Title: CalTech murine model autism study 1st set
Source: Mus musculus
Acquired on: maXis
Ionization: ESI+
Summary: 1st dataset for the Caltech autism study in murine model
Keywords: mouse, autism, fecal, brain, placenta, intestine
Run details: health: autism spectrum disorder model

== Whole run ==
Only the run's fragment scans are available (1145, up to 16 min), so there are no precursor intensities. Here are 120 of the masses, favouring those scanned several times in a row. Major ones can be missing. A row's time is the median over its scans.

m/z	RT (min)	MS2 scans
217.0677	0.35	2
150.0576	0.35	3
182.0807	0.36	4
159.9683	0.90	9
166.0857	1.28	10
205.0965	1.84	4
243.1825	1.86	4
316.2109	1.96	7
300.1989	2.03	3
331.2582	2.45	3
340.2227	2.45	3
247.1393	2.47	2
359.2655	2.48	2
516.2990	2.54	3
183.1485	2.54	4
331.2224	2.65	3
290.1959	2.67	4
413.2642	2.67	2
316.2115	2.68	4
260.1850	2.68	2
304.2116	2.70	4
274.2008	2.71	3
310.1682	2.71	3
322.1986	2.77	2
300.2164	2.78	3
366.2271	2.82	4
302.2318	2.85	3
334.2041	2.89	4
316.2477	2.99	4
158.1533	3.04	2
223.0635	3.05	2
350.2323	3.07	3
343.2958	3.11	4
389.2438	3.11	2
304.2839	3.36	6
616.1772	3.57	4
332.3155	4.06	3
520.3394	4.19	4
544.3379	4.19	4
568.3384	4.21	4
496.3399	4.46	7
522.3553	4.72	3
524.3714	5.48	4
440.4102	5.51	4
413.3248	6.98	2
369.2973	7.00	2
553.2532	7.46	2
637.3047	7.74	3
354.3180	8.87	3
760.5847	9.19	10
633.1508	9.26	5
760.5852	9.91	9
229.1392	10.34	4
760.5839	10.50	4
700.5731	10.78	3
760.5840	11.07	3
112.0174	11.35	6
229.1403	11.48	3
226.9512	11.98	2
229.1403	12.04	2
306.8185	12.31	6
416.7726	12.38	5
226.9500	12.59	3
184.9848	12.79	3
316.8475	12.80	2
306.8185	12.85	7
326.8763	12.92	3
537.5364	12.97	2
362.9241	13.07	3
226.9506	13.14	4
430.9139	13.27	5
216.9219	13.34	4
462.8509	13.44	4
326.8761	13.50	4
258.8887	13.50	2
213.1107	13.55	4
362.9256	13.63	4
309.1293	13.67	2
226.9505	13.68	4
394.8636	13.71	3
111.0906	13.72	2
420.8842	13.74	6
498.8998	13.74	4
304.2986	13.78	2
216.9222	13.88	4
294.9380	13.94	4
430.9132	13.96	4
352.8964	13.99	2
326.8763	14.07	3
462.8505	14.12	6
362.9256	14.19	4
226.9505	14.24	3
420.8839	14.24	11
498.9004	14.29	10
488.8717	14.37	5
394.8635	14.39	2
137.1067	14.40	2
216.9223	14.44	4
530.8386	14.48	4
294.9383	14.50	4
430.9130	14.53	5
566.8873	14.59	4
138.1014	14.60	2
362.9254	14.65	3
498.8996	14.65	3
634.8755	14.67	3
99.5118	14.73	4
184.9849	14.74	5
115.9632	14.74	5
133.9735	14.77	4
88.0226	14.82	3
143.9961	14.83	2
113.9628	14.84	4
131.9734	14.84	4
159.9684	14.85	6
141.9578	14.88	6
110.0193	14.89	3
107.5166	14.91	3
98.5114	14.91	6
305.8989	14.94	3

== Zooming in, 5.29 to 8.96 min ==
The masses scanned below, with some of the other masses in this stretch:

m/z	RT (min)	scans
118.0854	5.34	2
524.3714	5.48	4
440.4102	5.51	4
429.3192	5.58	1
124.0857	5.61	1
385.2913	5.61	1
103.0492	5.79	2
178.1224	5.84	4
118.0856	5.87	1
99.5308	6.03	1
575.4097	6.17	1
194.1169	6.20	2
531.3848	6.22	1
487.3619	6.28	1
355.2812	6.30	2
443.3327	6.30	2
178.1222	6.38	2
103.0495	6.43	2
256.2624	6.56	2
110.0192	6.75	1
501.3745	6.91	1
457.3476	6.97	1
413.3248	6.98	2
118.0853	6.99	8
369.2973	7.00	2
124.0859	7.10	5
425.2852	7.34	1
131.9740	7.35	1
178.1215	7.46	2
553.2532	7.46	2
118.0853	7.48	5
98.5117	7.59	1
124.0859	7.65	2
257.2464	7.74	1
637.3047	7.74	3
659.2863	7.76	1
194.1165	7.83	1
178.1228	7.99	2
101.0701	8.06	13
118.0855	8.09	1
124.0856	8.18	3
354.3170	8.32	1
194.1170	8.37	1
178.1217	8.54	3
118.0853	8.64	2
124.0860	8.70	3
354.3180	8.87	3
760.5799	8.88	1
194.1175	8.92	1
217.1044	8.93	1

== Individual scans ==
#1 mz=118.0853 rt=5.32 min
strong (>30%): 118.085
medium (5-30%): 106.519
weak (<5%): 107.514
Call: Ion formula probably C5H12NO2+. A better scan would help confirm this.

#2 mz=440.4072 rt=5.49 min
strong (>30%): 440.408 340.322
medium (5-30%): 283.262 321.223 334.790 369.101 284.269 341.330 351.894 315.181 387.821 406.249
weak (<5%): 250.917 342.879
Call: Ion formula probably C27H54NO3+. A better scan would help confirm this.

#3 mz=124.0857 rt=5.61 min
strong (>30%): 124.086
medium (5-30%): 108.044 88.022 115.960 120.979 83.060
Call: Ion formula probably C6H10N3+. A better scan would help confirm this.

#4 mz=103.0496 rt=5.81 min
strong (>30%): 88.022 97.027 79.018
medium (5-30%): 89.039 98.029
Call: Ion formula probably C3H7N2O2+. A better scan would help confirm this. Much of the strong signal is not assigned to this ion.

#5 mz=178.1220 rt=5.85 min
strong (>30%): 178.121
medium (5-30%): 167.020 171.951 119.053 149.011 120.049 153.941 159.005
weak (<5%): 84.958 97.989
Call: Ion formula probably C11H16NO+. A better scan would help confirm this.

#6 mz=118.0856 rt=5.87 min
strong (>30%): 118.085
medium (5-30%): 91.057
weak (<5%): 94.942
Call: Ion formula probably C5H12NO2+. A better scan would help confirm this.

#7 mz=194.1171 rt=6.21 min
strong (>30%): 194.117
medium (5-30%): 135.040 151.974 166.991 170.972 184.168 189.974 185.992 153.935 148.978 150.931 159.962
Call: Ion formula C11H16NO2+; adduct and structure open. A better scan would help confirm this.

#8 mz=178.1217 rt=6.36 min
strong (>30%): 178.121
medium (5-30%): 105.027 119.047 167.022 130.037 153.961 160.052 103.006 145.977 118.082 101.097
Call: Ion formula probably C11H16NO+. A better scan would help confirm this.

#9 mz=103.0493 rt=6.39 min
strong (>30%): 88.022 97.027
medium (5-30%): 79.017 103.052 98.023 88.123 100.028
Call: Ion formula probably C3H7N2O2+. A better scan would help confirm this. Much of the strong signal is not assigned to this ion.

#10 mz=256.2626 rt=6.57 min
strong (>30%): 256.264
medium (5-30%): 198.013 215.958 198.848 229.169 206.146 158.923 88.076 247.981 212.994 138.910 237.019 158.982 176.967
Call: Ion formula probably C16H34NO+. A better scan would help confirm this.

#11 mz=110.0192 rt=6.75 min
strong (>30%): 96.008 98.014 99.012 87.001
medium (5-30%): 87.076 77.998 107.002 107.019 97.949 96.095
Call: Likely inorganic or metal-containing ion. A better scan would help confirm this.

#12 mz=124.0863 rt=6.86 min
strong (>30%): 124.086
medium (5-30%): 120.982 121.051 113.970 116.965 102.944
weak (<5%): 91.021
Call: Ion formula probably C6H10N3+.

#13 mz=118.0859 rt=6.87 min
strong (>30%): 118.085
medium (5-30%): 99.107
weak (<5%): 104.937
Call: Ion formula probably C5H12NO2+. A better scan would help confirm this.

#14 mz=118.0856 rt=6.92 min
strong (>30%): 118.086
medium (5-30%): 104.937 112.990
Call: Ion formula probably C5H12NO2+. A better scan would help confirm this.

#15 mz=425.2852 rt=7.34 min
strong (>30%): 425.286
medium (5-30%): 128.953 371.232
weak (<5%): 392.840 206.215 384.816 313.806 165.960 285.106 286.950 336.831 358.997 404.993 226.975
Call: Ion formula probably C22H42NaO6+. This ion alone may not settle the call.

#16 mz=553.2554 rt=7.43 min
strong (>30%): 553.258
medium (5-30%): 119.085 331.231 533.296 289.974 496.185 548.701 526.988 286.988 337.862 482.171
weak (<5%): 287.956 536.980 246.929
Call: Ion formula probably C34H34N4NaO2+. This ion alone may not settle the call.

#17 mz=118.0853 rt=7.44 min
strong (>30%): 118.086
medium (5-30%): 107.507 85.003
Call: Ion formula probably C5H12NO2+. A better scan would help confirm this.

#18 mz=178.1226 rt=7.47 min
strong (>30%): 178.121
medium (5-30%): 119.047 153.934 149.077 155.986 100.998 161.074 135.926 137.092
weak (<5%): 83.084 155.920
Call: Ion formula probably C11H16NO+.

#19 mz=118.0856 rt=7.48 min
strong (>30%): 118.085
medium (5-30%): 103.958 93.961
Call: Ion formula probably C5H12NO2+. A better scan would help confirm this.

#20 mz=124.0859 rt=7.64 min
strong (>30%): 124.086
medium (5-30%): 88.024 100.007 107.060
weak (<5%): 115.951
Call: Ion formula probably C6H10N3+. A better scan would help confirm this.

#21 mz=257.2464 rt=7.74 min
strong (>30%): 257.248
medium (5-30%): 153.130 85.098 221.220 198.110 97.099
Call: Ion formula probably C16H33O2+.

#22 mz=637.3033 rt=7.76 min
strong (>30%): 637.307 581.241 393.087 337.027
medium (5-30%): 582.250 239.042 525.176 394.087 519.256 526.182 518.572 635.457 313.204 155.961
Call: Ion formula probably C33H51O8P2+.
Peak formulas, by exact mass:
239.042: C4H17O7P2+
313.204: C14H35O3P2+
393.087: C15H23O8P2+
525.176: C25H35O8P2+
581.241: C29H43O8P2+
582.250: C29H44O8P2+•
637.307: precursor
Candidates for C33H50O8P2 [M+H]+, with the chance of each:
CC(C)(C)c1ccc(OP2(=O)OCC3(CO2)COP(=O)(Oc2ccc(C(C)(C)C)cc2C(C)(C)C)OC3)c(C(C)(C)C)c1 (27%)
something else (73%)

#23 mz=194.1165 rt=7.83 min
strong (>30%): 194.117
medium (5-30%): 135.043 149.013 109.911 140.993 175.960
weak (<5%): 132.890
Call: Ion formula probably C11H16NO2+.

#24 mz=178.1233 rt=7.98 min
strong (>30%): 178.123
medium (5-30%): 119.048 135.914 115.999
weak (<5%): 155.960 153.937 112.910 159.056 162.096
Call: Ion formula C11H16NO+; adduct and structure open. A better scan would help confirm this.

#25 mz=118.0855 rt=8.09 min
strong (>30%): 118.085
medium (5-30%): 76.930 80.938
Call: Ion formula C5H12NO2+; adduct and structure open. A better scan would help confirm this.

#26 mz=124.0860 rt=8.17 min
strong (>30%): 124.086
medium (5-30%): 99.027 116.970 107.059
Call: Ion formula C6H10N3+; adduct and structure open. A better scan would help confirm this.

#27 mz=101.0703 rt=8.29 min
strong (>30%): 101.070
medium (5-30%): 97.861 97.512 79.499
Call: Ion formula probably C4H9N2O+. A better scan would help confirm this.

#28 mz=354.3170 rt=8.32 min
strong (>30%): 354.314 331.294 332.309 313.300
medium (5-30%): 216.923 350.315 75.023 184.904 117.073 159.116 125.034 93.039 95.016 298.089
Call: Formula: undetermined. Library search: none.

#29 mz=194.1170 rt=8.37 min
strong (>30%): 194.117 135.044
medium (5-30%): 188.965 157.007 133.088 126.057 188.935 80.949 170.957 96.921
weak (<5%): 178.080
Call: Likely formula C11H15NO2 ([M+H]+, ion C11H16NO2+).

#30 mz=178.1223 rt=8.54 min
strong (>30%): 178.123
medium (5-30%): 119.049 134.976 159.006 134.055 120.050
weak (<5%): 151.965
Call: Ion formula probably C11H16NO+.

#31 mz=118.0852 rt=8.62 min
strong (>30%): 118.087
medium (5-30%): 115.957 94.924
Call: Ion formula C5H12NO2+; adduct and structure open. A better scan would help confirm this.

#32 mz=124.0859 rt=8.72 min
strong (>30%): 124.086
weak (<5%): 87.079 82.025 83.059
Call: Ion formula probably C6H10N3+. A better scan would help confirm this.

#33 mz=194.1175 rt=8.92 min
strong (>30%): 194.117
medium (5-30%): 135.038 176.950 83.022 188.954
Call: Ion formula probably C11H16NO2+.

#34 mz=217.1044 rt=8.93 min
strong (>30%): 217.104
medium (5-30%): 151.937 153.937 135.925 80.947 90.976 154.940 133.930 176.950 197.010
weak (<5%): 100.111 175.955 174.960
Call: Likely inorganic or metal-containing ion.

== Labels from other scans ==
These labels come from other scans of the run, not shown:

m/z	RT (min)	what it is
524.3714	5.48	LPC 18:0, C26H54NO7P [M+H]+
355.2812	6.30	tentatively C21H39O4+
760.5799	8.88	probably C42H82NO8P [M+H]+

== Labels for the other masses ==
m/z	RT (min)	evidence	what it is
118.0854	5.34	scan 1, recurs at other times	tentatively C5H12NO2+ (perhaps background, or a peak's tail)
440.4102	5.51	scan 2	tentatively C27H54NO3+
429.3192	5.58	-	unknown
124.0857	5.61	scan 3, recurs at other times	tentatively C6H10N3+ (perhaps background, or a peak's tail)
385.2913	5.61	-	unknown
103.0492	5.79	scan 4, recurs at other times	tentatively C3H7N2O2+ (the spectrum may be mixed) (perhaps background, or a peak's tail)
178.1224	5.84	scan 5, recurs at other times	tentatively C11H16NO+ (perhaps background, or a peak's tail)
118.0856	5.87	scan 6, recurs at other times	tentatively C5H12NO2+ (perhaps background, or a peak's tail)
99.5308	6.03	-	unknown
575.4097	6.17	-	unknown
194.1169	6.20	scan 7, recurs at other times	probably C11H16NO2+ (perhaps background, or a peak's tail)
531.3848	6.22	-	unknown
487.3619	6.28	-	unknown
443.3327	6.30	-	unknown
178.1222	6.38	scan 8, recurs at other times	tentatively C11H16NO+ (perhaps background, or a peak's tail)
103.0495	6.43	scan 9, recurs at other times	tentatively C3H7N2O2+ (the spectrum may be mixed) (perhaps background, or a peak's tail)
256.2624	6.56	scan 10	tentatively C16H34NO+
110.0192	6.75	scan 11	probably an inorganic or metal-containing ion
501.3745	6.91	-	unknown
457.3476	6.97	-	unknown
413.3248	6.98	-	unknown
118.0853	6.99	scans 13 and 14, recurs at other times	tentatively C5H12NO2+ (perhaps background, or a peak's tail)
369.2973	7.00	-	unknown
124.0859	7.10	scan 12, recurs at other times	tentatively C6H10N3+ (perhaps background, or a peak's tail)
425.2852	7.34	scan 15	tentatively C22H42NaO6+
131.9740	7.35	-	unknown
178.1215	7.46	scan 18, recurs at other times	tentatively C11H16NO+ (perhaps background, or a peak's tail)
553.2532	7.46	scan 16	tentatively C34H34N4NaO2+
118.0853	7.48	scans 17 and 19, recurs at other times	tentatively C5H12NO2+ (perhaps background, or a peak's tail)
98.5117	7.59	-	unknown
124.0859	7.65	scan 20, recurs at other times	tentatively C6H10N3+ (perhaps background, or a peak's tail)
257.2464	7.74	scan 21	tentatively C16H33O2+
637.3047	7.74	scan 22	tentatively C33H51O8P2+
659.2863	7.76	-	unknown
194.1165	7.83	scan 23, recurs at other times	tentatively C11H16NO2+ (perhaps background, or a peak's tail)
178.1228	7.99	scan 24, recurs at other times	probably C11H16NO+ (perhaps background, or a peak's tail)
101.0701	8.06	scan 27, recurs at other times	tentatively C4H9N2O+ (perhaps background, or a peak's tail)
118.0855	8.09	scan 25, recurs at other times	probably C5H12NO2+ (perhaps background, or a peak's tail)
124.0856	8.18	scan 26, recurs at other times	probably C6H10N3+ (perhaps background, or a peak's tail)
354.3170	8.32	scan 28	unknown
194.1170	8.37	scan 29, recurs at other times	probably C11H15NO2 [M+H]+ (perhaps background, or a peak's tail)
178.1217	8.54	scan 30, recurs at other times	tentatively C11H16NO+ (perhaps background, or a peak's tail)
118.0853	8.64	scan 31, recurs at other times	probably C5H12NO2+ (perhaps background, or a peak's tail)
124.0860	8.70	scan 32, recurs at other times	tentatively C6H10N3+ (perhaps background, or a peak's tail)
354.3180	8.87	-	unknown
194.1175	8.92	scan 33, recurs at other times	tentatively C11H16NO2+ (perhaps background, or a peak's tail)
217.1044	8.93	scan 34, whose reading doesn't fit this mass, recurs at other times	unknown (perhaps background, or a peak's tail)